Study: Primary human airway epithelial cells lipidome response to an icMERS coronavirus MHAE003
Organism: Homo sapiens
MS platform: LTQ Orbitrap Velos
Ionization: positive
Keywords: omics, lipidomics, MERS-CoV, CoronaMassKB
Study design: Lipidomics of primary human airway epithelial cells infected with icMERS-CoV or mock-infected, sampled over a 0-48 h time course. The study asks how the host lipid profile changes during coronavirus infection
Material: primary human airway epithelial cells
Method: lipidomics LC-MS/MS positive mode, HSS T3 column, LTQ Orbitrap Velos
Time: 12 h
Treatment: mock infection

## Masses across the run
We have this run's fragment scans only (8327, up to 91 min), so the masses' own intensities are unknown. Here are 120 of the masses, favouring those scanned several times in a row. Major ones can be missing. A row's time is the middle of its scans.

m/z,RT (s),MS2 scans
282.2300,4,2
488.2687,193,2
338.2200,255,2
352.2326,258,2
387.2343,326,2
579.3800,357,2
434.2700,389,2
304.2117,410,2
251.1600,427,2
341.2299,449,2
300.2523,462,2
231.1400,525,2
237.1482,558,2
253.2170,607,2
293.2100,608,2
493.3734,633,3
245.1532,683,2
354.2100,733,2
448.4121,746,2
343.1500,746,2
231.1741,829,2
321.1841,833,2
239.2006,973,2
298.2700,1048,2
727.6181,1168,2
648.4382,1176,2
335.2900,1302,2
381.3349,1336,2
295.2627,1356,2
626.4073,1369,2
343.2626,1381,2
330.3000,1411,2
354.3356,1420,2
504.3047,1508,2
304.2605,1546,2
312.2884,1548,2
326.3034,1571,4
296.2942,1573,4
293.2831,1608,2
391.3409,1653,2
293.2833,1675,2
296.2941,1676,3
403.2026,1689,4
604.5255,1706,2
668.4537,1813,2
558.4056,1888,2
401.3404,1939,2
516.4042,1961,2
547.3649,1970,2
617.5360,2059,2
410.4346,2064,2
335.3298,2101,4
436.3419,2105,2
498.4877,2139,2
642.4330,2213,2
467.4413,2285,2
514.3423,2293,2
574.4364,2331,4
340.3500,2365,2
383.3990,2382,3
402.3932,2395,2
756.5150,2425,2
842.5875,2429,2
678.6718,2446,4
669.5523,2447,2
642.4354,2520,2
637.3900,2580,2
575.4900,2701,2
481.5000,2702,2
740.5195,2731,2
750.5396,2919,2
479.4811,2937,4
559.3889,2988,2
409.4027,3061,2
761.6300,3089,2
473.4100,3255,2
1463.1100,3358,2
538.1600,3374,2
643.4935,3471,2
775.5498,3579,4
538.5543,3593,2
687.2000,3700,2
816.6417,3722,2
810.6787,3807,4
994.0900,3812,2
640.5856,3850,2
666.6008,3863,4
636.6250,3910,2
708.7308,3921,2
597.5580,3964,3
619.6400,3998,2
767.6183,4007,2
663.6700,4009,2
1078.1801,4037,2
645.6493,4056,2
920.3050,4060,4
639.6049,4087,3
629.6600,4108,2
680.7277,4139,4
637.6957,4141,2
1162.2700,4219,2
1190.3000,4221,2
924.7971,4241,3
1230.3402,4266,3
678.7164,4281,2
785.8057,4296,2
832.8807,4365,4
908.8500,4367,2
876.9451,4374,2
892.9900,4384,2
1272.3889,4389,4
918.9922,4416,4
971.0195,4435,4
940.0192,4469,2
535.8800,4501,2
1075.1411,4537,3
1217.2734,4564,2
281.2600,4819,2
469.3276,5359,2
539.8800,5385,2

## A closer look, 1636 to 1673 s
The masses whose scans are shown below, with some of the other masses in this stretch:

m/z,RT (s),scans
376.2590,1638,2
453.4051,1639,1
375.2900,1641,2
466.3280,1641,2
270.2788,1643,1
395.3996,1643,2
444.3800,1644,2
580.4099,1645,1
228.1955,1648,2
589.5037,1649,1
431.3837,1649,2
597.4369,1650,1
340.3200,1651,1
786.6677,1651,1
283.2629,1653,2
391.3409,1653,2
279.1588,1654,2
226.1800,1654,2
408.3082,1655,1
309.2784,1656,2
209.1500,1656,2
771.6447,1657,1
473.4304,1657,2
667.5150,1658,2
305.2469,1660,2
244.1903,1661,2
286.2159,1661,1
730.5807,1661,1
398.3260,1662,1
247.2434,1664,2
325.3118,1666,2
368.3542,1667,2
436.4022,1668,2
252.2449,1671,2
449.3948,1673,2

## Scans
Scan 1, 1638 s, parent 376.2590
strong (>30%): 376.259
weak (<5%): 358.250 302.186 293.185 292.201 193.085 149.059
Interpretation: Ion C21H34N3O3+, likely [M+H]+ of C21H33N3O3; structure open.
Possible structures for C21H33N3O3 [M+H]+ (probability): CC(C)(C)C(=O)Nc1cc(NC(=O)C(C)(C)C)cc(NC(=O)C(C)(C)C)c1: 0.51; CCC1C=CCCC2(CC3CCC4CC5(NC(=N2)N34)OC(C)CCC5O)O1: 0.04; other: 0.45
Peak assignments: 149.059 C9H9O2+; 193.085 C11H13O3+ (C10H21N3 lost); 292.201 C16H26N3O2+ (C5H8O lost); 293.185 C16H25N2O3+ (C5H9N lost); 302.186 C17H24N3O2+ (C4H10O lost); 358.250 C21H32N3O2+ (H2O lost); 376.259 C21H34N3O3+ (precursor)

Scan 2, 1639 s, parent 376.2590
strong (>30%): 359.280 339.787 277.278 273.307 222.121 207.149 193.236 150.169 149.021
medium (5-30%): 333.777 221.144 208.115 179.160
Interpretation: Best ion formula, uncertain: C21H34N3O3+. A better scan would help confirm this.

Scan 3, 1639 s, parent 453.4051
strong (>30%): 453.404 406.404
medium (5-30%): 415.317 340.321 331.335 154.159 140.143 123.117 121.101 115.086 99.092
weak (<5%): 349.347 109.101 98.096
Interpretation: Candidate ion formulas, none certain: C27H53N2O3+, score 0.23. Low-mass fragments fit 154.159 C10H20N+, 140.143 C9H18N+, 123.117 C9H15+, 121.101 C9H13+, 115.086 C5H11N2O+, 99.092 C5H11N2+.

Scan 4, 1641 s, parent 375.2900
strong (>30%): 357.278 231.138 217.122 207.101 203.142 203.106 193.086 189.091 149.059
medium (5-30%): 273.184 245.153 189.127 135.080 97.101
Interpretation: Best ion formula, uncertain: C24H39O3+.
Possible structures for C24H38O3 [M+H]+ (probability): Ginkgolic acid ii, CCCCCCC=CCCCCCCCCCc1cccc(O)c1C(=O)O: 0.20; other: 0.80
Peak assignments: 97.101 C7H13+; 135.080 C9H11O+; 149.059 C9H9O2+; 189.091 C12H13O2+ (C12H26O lost); 189.127 C13H17O+ (C11H22O2 lost); 193.086 C11H13O3+ (C13H26 lost); 203.106 C13H15O2+ (C11H24O lost); 203.142 C14H19O+ (C10H20O2 lost); 207.101 C12H15O3+ (C12H24 lost); 217.122 C14H17O2+ (C10H22O lost); 231.138 C15H19O2+ (C9H20O lost); 245.153 C16H21O2+ (C8H18O lost); 273.184 C18H25O2+ (C6H14O lost); 357.278 C24H37O2+ (H2O lost)

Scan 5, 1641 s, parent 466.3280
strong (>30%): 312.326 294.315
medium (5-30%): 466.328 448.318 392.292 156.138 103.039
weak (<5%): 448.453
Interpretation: Ion C23H49NO6P+, likely [M+H]+ of C23H48NO6P; structure open. Class: Glycerophospholipids.
Peak assignments: 103.039 C4H7O3+; 156.138 C9H18NO+; 294.315 C20H40N+ (C3H9O6P lost); 312.326 C20H42NO+ (C3H7O5P lost); 392.292 C20H43NO4P+ (C3H6O2 lost); 448.318 C23H47NO5P+ (H2O lost); 466.328 C23H49NO6P+ (precursor)

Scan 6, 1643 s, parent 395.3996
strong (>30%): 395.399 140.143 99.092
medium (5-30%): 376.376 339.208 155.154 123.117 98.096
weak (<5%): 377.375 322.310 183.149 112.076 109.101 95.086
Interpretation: Best ion formula, uncertain: C25H51N2O+.
Peak assignments: 98.096 C6H12N+; 99.092 C5H11N2+; 109.101 C8H13+; 123.117 C9H15+; 140.143 C9H18N+; 155.154 C9H19N2+; 322.310 C21H40NO+ (C4H11N lost); 395.399 C25H51N2O+ (precursor)

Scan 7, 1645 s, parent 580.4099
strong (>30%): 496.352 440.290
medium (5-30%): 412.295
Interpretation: Best ion formula, uncertain: C35H54N3O4+.
Peak assignments: 412.295 C25H38N3O2+ (C10H16O2 lost); 440.290 C26H38N3O3+ (C9H16O lost); 496.352 C30H46N3O3+ (C5H8O lost)

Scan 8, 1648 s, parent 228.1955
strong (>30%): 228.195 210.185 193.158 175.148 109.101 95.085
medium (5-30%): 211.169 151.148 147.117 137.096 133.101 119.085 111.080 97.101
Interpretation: Ion formula C13H26NO2+; adduct and structure open. Class: Fatty Acyls.
Peak assignments: 95.085 C7H11+ (C6H15NO2 lost); 97.101 C7H13+ (C6H13NO2 lost); 109.101 C8H13+ (C5H13NO2 lost); 111.080 C7H11O+ (C6H15NO lost); 119.085 C9H11+; 133.101 C10H13+; 147.117 C11H15+; 151.148 C11H19+ (C2H7NO2 lost); 175.148 C13H19+ (2 H2O + NH3 lost); 193.158 C13H21O+ (H2O + NH3 lost); 210.185 C13H24NO+ (H2O lost); 211.169 C13H23O2+ (NH3 lost); 228.195 C13H26NO2+ (precursor)

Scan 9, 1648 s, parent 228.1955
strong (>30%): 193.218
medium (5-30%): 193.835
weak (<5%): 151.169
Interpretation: Best ion formula, uncertain: C13H26NO2+. Some main peaks are unassigned, so the spectrum may be mixed.

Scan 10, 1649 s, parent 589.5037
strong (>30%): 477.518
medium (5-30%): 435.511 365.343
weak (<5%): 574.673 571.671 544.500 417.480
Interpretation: Reads as inorganic or metal-containing ion.

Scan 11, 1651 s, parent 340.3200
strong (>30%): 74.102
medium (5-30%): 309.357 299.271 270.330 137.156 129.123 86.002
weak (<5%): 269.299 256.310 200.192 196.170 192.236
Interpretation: Best ion formula, uncertain: C21H42NO2+. Some main peaks are unassigned, so the spectrum may be mixed.

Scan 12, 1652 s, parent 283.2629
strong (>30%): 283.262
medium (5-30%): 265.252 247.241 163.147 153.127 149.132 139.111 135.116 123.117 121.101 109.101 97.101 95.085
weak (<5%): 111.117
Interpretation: Ion C18H35O2+, likely [M+H]+ of C18H34O2; structure open.
Peak assignments: 95.085 C7H11+ (C11H24O2 lost); 97.101 C7H13+ (C11H22O2 lost); 109.101 C8H13+ (C10H22O2 lost); 111.117 C8H15+ (C10H20O2 lost); 121.101 C9H13+; 123.117 C9H15+ (C9H20O2 lost); 135.116 C10H15+; 139.111 C9H15O+ (C9H20O lost); 149.132 C11H17+; 153.127 C10H17O+ (C8H18O lost); 247.241 C18H31+ (2 H2O lost); 265.252 C18H33O+ (H2O lost); 283.262 C18H35O2+ (precursor)

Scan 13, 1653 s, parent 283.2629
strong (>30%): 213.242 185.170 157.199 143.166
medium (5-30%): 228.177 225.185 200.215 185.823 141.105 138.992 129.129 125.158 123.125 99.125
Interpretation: Ion formula C18H35O2+; adduct and structure open. A better scan would help confirm this. Some main peaks are unassigned, so the spectrum may be mixed.

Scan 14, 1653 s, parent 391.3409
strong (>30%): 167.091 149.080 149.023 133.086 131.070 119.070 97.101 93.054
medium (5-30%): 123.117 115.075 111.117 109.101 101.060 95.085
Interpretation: Ion C22H47O5+, likely [M+H]+ of C22H46O5; structure open.
Possible structures for C22H46O5 [M+H]+ (probability): CC(C)CCCC(C)CCCC(C)CCCOCC(O)COCC(O)CO: 0.26; 3-(3-hexadecoxy-2-hydroxypropoxy)propane-1,2-diol, CCCCCCCCCCCCCCCCOCC(O)COCC(O)CO: 0.14; other: 0.60
Peak assignments: 93.054 C3H9O3+; 95.085 C7H11+; 97.101 C7H13+; 101.060 C5H9O2+; 109.101 C8H13+; 111.117 C8H15+; 115.075 C6H11O2+; 119.070 C5H11O3+; 123.117 C9H15+; 131.070 C6H11O3+; 149.080 C6H13O4+; 167.091 C6H15O5+

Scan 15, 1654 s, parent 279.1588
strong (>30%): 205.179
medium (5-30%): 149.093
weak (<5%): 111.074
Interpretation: Ion formula C16H23O4+; adduct and structure open. A better scan would help confirm this. Some main peaks are unassigned, so the spectrum may be mixed.

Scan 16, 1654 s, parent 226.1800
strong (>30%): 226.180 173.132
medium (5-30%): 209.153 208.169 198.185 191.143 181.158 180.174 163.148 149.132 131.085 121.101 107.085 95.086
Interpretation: Ion formula C13H24NO2+; adduct and structure open.
Peak assignments: 95.086 C7H11+ (C6H13NO2 lost); 107.085 C8H11+ (C5H13NO2 lost); 121.101 C9H13+ (C4H11NO2 lost); 131.085 C10H11+; 149.132 C11H17+ (C2H7NO2 lost); 163.148 C12H19+ (CH5NO2 lost); 173.132 C13H17+ (2 H2O + NH3 lost); 180.174 C12H22N+ (CH2O2 lost); 181.158 C12H21O+ (CH3NO lost); 191.143 C13H19O+ (H2O + NH3 lost); 198.185 C12H24NO+ (CO lost); 208.169 C13H22NO+ (H2O lost); 209.153 C13H21O2+ (NH3 lost); 226.180 C13H24NO2+ (precursor)

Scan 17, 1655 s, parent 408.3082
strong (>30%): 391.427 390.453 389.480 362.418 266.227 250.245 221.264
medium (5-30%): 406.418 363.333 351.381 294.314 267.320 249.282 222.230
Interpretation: Best ion formula, uncertain: C24H42NO4+. A better scan would help confirm this. Some main peaks are unassigned, so the spectrum may be mixed.

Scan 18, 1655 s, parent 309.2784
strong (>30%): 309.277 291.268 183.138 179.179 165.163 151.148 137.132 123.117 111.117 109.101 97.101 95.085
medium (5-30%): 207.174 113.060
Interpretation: Ion formula C20H37O2+; adduct and structure open.
Peak assignments: 95.085 C7H11+; 97.101 C7H13+; 109.101 C8H13+; 111.117 C8H15+ (C12H22O2 lost); 113.060 C6H9O2+ (C14H28 lost); 123.117 C9H15+ (C11H22O2 lost); 137.132 C10H17+ (C10H20O2 lost); 151.148 C11H19+ (C9H18O2 lost); 165.163 C12H21+ (C8H16O2 lost); 179.179 C13H23+ (C7H14O2 lost); 183.138 C11H19O2+ (C9H18 lost); 207.174 C14H23O+ (C6H14O lost); 291.268 C20H35O+ (H2O lost); 309.277 C20H37O2+ (precursor)

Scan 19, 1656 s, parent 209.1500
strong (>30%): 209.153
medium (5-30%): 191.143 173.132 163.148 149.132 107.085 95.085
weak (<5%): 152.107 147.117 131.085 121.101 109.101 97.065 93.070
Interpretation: Ion formula C13H21O2+; adduct and structure open.
Peak assignments: 93.070 C7H9+ (C6H12O2 lost); 95.085 C7H11+ (C6H10O2 lost); 97.065 C6H9O+ (C7H12O lost); 107.085 C8H11+ (C5H10O2 lost); 109.101 C8H13+ (C5H8O2 lost); 121.101 C9H13+ (C4H8O2 lost); 131.085 C10H11+; 147.117 C11H15+ (C2H6O2 lost); 149.132 C11H17+ (C2H4O2 lost); 163.148 C12H19+ (CH2O2 lost); 173.132 C13H17+ (2 H2O lost); 191.143 C13H19O+ (H2O lost); 209.153 C13H21O2+ (precursor)

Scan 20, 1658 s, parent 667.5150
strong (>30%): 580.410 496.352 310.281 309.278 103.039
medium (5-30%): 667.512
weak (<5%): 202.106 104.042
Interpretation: Reads as inorganic or metal-containing ion. A better scan would help confirm this.

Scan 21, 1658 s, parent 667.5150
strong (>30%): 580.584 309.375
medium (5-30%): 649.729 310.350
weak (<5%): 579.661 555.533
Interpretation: Reads as inorganic or metal-containing ion. A better scan would help confirm this.

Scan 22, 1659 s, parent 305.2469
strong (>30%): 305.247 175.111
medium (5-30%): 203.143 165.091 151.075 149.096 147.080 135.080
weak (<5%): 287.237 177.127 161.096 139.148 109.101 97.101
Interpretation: Ion formula C20H33O2+; adduct and structure open.
Peak assignments: 97.101 C7H13+; 109.101 C8H13+ (C12H20O2 lost); 135.080 C9H11O+ (C11H22O lost); 139.148 C10H19+ (C10H14O2 lost); 147.080 C10H11O+ (C10H22O lost); 149.096 C10H13O+ (C10H20O lost); 151.075 C9H11O2+ (C11H22 lost); 161.096 C11H13O+ (C9H20O lost); 165.091 C10H13O2+ (C10H20 lost); 175.111 C12H15O+ (C8H18O lost); 177.127 C12H17O+ (C8H16O lost); 203.143 C14H19O+ (C6H14O lost); 287.237 C20H31O+ (H2O lost); 305.247 C20H33O2+ (precursor)

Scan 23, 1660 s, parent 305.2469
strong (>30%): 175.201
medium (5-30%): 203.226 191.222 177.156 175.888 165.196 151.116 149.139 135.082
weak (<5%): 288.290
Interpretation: Ion formula C20H33O2+; adduct and structure open. A better scan would help confirm this. Some main peaks are unassigned, so the spectrum may be mixed.

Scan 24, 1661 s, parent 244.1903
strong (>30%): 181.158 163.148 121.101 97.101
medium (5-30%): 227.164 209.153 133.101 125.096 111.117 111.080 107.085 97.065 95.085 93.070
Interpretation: Ion formula C13H26NO3+; adduct and structure open.
Peak assignments: 93.070 C7H9+; 95.085 C7H11+ (C6H15NO3 lost); 97.065 C6H9O+ (C7H17NO2 lost); 97.101 C7H13+ (C6H13NO3 lost); 107.085 C8H11+; 111.080 C7H11O+ (C6H15NO2 lost); 111.117 C8H15+ (C5H11NO3 lost); 121.101 C9H13+; 125.096 C8H13O+ (C5H13NO2 lost); 133.101 C10H13+; 163.148 C12H19+; 181.158 C12H21O+ (CH5NO2 lost); 209.153 C13H21O2+ (H2O + NH3 lost); 227.164 C13H23O3+ (NH3 lost)

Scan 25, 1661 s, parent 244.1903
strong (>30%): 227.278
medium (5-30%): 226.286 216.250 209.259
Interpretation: Best ion formula, uncertain: C13H26NO3+. Some main peaks are unassigned, so the spectrum may be mixed.

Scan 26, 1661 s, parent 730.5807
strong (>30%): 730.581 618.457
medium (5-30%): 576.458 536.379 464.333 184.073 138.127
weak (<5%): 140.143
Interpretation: Candidate ion formulas, none certain: C41H80NO9+, score 0.58. The first would be C41H79NO9 as [M+H]+. If C41H80NO9+: assigned product ions: 618.457 C33H64NO9+, 536.379 C27H54NO9+, 140.143 C9H18N+, 138.127 C9H16N+.

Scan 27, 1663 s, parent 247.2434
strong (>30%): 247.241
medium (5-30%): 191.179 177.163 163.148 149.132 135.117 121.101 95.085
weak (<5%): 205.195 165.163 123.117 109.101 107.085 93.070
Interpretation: Low-mass fragments fit 165.163 C12H21+, 163.148 C12H19+, 149.132 C11H17+, 135.117 C10H15+, 123.117 C9H15+, 121.101 C9H13+, 109.101 C8H13+, 107.085 C8H11+, 95.085 C7H11+, 93.070 C7H9+.

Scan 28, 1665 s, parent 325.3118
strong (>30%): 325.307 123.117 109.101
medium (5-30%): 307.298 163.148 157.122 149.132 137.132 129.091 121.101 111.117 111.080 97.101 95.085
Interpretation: Ion C21H41O2+, likely [M+H]+ of C21H40O2; structure open.
Peak assignments: 95.085 C7H11+; 97.101 C7H13+; 109.101 C8H13+; 111.080 C7H11O+; 111.117 C8H15+; 121.101 C9H13+; 123.117 C9H15+; 129.091 C7H13O2+ (C14H28 lost); 137.132 C10H17+ (C11H24O2 lost); 149.132 C11H17+; 157.122 C9H17O2+ (C12H24 lost); 163.148 C12H19+; 307.298 C21H39O+ (H2O lost); 325.307 C21H41O2+ (precursor)

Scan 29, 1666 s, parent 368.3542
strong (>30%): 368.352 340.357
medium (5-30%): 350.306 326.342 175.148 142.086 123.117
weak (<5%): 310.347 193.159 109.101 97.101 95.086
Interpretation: Best ion formula, uncertain: C23H46NO2+.
Peak assignments: 95.086 C7H11+; 109.101 C8H13+; 123.117 C9H15+; 142.086 C7H12NO2+; 175.148 C13H19+; 193.159 C13H21O+; 326.342 C21H44NO+ (C2H2O lost); 340.357 C22H46NO+ (CO lost); 368.352 C23H46NO2+ (precursor)

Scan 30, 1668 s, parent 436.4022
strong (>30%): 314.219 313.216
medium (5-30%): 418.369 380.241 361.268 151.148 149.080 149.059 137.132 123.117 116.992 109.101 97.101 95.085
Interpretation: Low-mass fragments fit 151.148 C11H19+, 137.132 C10H17+, 123.117 C9H15+, 109.101 C8H13+, 97.101 C7H13+, 95.085 C7H11+.

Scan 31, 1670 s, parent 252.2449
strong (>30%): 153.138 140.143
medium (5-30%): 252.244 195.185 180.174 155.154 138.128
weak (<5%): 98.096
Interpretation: Low-mass fragments fit 155.154 C9H19N2+, 153.138 C9H17N2+, 140.143 C9H18N+, 138.128 C9H16N+.

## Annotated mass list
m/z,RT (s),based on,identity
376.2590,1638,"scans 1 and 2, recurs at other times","probably C21H33N3O3 [M+H]+ (perhaps background, or a peak's tail)"
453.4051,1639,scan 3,unknown
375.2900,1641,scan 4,tentatively C24H39O3+
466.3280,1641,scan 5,probably C23H48NO6P [M+H]+
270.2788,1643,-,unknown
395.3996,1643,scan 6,tentatively C25H51N2O+
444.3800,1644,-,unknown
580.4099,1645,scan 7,tentatively C35H54N3O4+
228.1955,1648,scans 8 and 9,C13H26NO2+
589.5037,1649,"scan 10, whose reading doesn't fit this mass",unknown
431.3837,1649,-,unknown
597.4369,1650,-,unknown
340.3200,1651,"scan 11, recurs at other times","tentatively C21H42NO2+ (the spectrum may be mixed) (perhaps background, or a peak's tail)"
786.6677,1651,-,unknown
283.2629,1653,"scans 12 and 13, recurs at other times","probably C18H34O2 [M+H]+ (perhaps background, or a peak's tail)"
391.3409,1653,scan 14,probably C22H46O5 [M+H]+
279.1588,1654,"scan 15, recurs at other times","probably C16H23O4+ (the spectrum may be mixed) (perhaps background, or a peak's tail)"
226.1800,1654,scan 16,C13H24NO2+
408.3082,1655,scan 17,tentatively C24H42NO4+ (the spectrum may be mixed)
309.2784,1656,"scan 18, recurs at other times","C20H37O2+ (perhaps background, or a peak's tail)"
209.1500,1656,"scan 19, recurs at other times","C13H21O2+ (perhaps background, or a peak's tail)"
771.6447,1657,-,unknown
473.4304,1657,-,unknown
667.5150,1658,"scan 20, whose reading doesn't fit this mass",unknown
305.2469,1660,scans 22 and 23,C20H33O2+
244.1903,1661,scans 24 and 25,C13H26NO3+
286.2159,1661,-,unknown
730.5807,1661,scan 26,unknown
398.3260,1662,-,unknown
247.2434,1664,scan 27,unknown
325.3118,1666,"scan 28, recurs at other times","probably C21H40O2 [M+H]+ (perhaps background, or a peak's tail)"
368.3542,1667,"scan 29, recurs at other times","tentatively C23H46NO2+ (perhaps background, or a peak's tail)"
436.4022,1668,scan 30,unknown
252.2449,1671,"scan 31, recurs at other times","unknown (perhaps background, or a peak's tail)"
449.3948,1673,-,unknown